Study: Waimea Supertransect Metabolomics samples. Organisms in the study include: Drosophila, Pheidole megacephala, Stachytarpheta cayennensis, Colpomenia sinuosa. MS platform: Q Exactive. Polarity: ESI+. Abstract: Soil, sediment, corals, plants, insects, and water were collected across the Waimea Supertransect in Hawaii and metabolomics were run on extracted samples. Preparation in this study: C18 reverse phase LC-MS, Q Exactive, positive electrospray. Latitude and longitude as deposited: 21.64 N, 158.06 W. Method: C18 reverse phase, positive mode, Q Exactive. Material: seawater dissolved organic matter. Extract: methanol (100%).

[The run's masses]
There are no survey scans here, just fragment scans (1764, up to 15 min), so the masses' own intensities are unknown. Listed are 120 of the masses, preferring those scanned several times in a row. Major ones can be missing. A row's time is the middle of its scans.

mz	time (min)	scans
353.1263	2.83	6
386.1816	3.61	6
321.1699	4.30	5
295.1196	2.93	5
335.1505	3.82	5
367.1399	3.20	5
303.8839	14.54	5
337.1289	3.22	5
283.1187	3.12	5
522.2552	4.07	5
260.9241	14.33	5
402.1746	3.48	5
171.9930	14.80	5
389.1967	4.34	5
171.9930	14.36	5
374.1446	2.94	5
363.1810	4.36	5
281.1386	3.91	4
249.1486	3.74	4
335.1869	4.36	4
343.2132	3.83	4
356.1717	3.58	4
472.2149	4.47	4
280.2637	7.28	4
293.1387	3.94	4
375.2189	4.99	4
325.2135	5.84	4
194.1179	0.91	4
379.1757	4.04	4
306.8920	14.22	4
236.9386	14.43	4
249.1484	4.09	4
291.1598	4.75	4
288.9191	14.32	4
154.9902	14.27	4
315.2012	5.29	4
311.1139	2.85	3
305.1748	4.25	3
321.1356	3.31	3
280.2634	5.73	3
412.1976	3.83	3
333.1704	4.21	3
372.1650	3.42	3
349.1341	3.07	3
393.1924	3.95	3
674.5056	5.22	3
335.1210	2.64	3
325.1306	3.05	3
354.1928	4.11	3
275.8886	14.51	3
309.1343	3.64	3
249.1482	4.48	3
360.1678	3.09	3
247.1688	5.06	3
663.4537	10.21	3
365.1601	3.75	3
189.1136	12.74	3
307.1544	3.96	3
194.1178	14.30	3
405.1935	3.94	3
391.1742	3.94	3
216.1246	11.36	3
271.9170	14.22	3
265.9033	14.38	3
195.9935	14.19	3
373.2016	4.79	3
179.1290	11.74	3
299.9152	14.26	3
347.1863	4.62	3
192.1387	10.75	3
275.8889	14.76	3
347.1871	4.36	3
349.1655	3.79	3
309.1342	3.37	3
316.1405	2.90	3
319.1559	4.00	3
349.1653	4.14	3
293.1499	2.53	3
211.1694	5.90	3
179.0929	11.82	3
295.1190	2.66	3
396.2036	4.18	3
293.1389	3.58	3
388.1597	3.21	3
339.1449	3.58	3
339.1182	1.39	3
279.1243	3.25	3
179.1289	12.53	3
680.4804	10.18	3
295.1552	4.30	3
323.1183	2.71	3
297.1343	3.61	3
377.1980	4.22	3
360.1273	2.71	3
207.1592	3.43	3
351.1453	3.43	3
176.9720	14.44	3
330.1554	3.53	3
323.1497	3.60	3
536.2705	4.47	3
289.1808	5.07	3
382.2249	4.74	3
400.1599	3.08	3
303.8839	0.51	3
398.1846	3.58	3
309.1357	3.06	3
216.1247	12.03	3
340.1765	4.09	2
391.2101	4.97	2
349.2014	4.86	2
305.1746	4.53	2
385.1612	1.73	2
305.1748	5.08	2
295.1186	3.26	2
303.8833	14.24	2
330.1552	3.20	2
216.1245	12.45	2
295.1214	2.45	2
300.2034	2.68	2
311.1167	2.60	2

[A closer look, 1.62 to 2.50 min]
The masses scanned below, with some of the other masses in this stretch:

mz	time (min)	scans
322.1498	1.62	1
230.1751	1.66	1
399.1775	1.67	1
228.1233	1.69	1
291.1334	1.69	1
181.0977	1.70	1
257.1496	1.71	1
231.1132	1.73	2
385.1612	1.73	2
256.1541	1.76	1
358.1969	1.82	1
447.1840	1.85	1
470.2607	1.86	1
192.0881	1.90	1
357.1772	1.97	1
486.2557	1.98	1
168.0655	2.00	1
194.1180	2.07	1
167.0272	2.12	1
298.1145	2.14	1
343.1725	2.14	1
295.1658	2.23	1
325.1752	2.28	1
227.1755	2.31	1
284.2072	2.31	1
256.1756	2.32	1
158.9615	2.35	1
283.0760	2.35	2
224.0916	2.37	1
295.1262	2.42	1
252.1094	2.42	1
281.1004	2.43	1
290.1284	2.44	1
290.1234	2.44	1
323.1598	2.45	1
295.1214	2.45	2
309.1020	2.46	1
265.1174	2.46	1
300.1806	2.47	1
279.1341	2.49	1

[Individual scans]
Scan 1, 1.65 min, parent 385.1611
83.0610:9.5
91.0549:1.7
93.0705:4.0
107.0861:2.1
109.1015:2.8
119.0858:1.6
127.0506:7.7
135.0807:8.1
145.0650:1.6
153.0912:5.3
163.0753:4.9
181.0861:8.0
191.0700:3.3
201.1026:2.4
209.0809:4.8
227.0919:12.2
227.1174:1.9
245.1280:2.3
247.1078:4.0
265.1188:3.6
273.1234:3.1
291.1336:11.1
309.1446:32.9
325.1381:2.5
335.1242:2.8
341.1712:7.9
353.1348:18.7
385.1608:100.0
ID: Neutral losses: CH4O to 353.1348, CO2 to 341.1712. Ranked ion formulas (unconfirmed): C17H25N2O8+, score 0.84. Top candidate: [M+H]+ of C17H24N2O8. Assuming C17H25N2O8+: fragments: 353.1348 C16H21N2O7+, 309.1446 C15H21N2O5+, 291.1336 C15H19N2O4+, 227.0919 C11H15O5+, 135.0807 C9H11O+, 83.0610 C4H7N2+. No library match.

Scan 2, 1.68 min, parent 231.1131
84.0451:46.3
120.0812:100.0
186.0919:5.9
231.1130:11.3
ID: Peaks explained: 120.0812 C8H10N+, 84.0451 C4H6NO+. Composition C13H15N2O2+; not identified further. Estimated probability 1.00.
Structure candidates, most likely first:
0.19 4-amino-5-(2,3-dihydroindol-1-yl)-5-oxopentanoic acid, NC(CCC(=O)O)C(=O)N1CCc2ccccc21 as [M+H-H2O]+
0.08 3-(1,3-dihydroisoindol-2-yl)piperidine-2,6-dione, O=C1CCC(N2Cc3ccccc3C2)C(=O)N1 as [M+H]+
0.07 O=C1NC2CCC(=O)N2C1Cc1ccccc1 as [M+H]+
0.04 N-(2-hydroxy-2-phenylethyl)-5-oxopyrrolidine-2-carboxamide, O=C1CCC(C(=O)NCC(O)c2ccccc2)N1 as [M+H-H2O]+
0.62 other

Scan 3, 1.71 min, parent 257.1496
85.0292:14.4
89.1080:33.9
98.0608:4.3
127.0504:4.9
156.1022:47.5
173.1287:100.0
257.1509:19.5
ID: Fragment formulas: 173.1287 C8H17N2O2+, 156.1022 C8H14NO2+, 89.1080 C4H13N2+. Ion C12H21N2O4+, likely [M+H]+ of C12H20N2O4; structure open. Estimated probability 0.79.
Structure candidates for C12H20N2O4 [M+H]+, most likely first:
0.27 3-oxo-N-[4-(3-oxobutanoylamino)butyl]butanamide, CC(=O)CC(=O)NCCCCNC(=O)CC(C)=O
0.73 other

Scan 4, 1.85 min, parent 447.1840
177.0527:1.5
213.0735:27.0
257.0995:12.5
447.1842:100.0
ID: Ranked ion formulas (unconfirmed): C18H32NaO11+, score 0.65. Top candidate: [M+Na]+ of C18H32O11. Assuming C18H32NaO11+: fragment formulas: 257.0995 C10H18NaO6+, 213.0735 C8H14NaO5+, 177.0527 C8H10NaO3+. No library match.

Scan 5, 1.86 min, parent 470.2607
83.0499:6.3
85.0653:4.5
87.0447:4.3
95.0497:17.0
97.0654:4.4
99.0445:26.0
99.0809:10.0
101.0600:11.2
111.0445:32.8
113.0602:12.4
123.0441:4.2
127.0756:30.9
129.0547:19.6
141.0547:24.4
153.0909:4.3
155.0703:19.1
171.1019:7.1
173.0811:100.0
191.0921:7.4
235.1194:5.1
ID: Peaks explained: 173.0811 C8H13O4+, 127.0756 C7H11O2+, 111.0445 C6H7O2+, 99.0445 C5H7O2+. Tentative composition C20H40NO11+. Estimated probability 0.84.

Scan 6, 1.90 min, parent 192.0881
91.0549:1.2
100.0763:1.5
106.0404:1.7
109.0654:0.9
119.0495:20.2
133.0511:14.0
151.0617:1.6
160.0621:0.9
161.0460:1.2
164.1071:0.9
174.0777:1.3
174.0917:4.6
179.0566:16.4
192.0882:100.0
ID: Fragments: 174.0777 C8H8N5+, 151.0617 C6H7N4O+, 133.0511 C6H5N4+, 106.0404 C5H4N3+. Ion C8H10N5O+, likely [M+H]+ of C8H9N5O; structure open.

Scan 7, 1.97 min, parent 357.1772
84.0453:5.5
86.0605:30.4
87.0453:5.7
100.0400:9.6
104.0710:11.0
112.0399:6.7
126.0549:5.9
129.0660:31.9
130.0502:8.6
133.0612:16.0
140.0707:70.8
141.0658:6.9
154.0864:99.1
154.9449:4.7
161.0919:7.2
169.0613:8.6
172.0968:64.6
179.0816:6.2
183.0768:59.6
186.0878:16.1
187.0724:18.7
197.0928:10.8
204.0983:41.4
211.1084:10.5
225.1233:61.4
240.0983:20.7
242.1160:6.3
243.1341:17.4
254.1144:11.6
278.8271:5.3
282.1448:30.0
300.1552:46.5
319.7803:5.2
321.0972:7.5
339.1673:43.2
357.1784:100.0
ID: Neutral losses: H2O to 339.1673, C2H5NO2 to 282.1448. Assigned ions: 154.0864 C8H12NO2+, 140.0707 C7H10NO2+. Ion C15H25N4O6+, likely [M+H]+ of C15H24N4O6; structure open. Estimated probability 0.85.

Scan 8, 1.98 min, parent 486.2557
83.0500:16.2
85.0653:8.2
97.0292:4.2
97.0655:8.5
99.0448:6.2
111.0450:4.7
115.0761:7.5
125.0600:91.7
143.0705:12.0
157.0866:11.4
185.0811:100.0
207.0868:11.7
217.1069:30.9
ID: Assigned product ions: 217.1069 C10H17O5+, 185.0811 C9H13O4+, 125.0600 C7H9O2+, 83.0500 C5H7O+. Tentative composition C20H40NO12+. Estimated probability 0.51.

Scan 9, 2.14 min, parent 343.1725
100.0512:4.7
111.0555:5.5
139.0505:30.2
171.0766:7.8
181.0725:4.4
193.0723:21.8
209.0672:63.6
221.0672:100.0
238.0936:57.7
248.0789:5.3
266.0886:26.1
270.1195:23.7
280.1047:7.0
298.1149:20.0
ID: Neutral losses: C2H7N to 298.1149. Small ions: 171.0766 C7H11N2O3+, 139.0505 C6H7N2O2+, 111.0555 C5H7N2O+. Formula: undetermined. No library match.

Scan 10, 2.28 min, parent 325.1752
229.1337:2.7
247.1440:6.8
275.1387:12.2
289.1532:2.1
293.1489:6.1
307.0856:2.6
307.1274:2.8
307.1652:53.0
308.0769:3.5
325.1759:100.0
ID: Neutral losses: H2O to 307.1652, CH4O to 293.1489. Assigned ions: 307.1652 C16H23N2O4+, 275.1387 C15H19N2O3+, 247.1440 C14H19N2O2+. Tentative composition C16H25N2O5+. Estimated probability 0.80.

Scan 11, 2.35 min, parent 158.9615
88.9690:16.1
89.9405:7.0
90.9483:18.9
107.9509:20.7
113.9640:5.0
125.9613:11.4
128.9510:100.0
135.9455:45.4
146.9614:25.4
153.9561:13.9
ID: Likely salt cluster ion. Estimated probability 0.80.

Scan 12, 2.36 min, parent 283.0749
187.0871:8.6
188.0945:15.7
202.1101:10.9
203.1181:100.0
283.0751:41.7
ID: Neutral losses: SO3 to 203.1181. Fragments: 203.1181 C12H15N2O+, 187.0871 C11H11N2O+. Tentative composition C12H15N2O4S+. Estimated probability 0.78.
Structure candidates for C12H14N2O4S [M+H]+, most likely first:
0.39 Bufothionine, C[N+]1(C)CCc2c[nH]c3ccc(OS(=O)(=O)[O-])c1c23
0.61 other

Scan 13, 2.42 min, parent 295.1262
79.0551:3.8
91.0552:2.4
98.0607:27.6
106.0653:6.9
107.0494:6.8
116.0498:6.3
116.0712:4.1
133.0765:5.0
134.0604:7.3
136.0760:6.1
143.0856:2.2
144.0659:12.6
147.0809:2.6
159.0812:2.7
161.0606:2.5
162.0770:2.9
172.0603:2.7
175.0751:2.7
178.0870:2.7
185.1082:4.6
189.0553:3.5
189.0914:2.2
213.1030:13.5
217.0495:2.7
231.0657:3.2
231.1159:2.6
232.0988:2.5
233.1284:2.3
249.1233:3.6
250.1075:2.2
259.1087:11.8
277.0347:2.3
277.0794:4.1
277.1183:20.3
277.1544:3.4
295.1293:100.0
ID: Ion C14H19N2O5+, likely [M+H]+ of C14H18N2O5; structure open. Estimated probability 0.73.

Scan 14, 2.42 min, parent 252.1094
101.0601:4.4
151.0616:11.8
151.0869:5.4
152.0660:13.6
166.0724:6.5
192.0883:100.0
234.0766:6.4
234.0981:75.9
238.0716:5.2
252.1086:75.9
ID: Neutral losses: C2H4O2 to 192.0883. Tentative composition C9H18NO7+. This scan alone may not settle the call. Estimated probability 0.56.

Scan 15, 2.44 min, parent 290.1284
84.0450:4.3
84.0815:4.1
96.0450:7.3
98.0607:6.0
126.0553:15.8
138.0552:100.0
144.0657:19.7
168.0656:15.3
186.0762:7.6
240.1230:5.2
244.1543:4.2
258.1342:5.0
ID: Small ions: 144.0657 C6H10NO3+, 98.0607 C5H8NO+, 96.0450 C5H6NO+. Formula: undetermined. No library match.

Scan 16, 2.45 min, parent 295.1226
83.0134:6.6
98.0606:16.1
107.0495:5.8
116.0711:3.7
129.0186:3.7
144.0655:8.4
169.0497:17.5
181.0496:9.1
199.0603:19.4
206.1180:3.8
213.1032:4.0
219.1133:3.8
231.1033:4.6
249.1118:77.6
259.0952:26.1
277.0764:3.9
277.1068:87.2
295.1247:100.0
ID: Small ions: 98.0606 C5H8NO+, 83.0134 C4H3O2+. Formula: undetermined. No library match.

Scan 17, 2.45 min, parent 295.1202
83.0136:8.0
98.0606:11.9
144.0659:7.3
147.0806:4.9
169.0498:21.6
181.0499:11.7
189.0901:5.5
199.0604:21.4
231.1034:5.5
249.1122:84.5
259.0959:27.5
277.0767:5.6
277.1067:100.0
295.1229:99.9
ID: Small ions: 98.0606 C5H8NO+, 83.0136 C4H3O2+. Formula: undetermined. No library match.

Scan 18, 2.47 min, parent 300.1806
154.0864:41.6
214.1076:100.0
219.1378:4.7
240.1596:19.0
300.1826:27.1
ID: Neutral losses: C2H4O2 to 240.1596. Fragment formulas: 214.1076 C10H16NO4+, 154.0864 C8H12NO2+. Tentative composition C15H26NO5+. Estimated probability 0.81.

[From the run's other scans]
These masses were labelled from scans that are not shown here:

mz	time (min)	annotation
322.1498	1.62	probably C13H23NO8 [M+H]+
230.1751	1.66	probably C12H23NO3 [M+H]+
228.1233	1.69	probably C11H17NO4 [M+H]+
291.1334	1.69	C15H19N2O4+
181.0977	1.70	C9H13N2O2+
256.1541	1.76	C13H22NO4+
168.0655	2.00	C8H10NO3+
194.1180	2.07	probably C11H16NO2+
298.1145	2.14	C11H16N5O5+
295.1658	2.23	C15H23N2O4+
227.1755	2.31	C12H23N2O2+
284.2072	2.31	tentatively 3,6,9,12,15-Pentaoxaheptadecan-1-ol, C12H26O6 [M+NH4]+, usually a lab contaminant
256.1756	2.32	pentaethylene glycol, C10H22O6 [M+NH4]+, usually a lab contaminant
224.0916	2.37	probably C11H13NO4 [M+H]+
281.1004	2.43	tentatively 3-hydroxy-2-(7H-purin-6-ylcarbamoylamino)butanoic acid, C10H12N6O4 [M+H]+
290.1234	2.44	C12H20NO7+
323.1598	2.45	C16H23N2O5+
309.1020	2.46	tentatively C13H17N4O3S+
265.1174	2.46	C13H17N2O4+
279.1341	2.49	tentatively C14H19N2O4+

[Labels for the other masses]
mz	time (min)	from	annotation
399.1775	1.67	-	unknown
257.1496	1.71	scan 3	probably C12H20N2O4 [M+H]+
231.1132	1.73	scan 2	C13H15N2O2+
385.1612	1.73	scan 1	unknown
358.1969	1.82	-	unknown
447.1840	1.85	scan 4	unknown
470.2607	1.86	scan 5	tentatively C20H40NO11+
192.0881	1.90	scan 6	probably C8H9N5O [M+H]+
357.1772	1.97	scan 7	probably C15H24N4O6 [M+H]+
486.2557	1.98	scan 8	tentatively C20H40NO12+
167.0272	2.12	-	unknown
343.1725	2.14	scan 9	unknown
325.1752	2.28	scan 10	tentatively C16H25N2O5+
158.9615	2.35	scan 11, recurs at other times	probably a salt cluster ion (perhaps background, or a peak's tail)
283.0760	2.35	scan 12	tentatively C12H15N2O4S+
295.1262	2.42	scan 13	probably C14H18N2O5 [M+H]+
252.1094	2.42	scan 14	tentatively C9H18NO7+
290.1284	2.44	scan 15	unknown
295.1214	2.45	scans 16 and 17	unknown
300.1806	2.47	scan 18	tentatively C15H26NO5+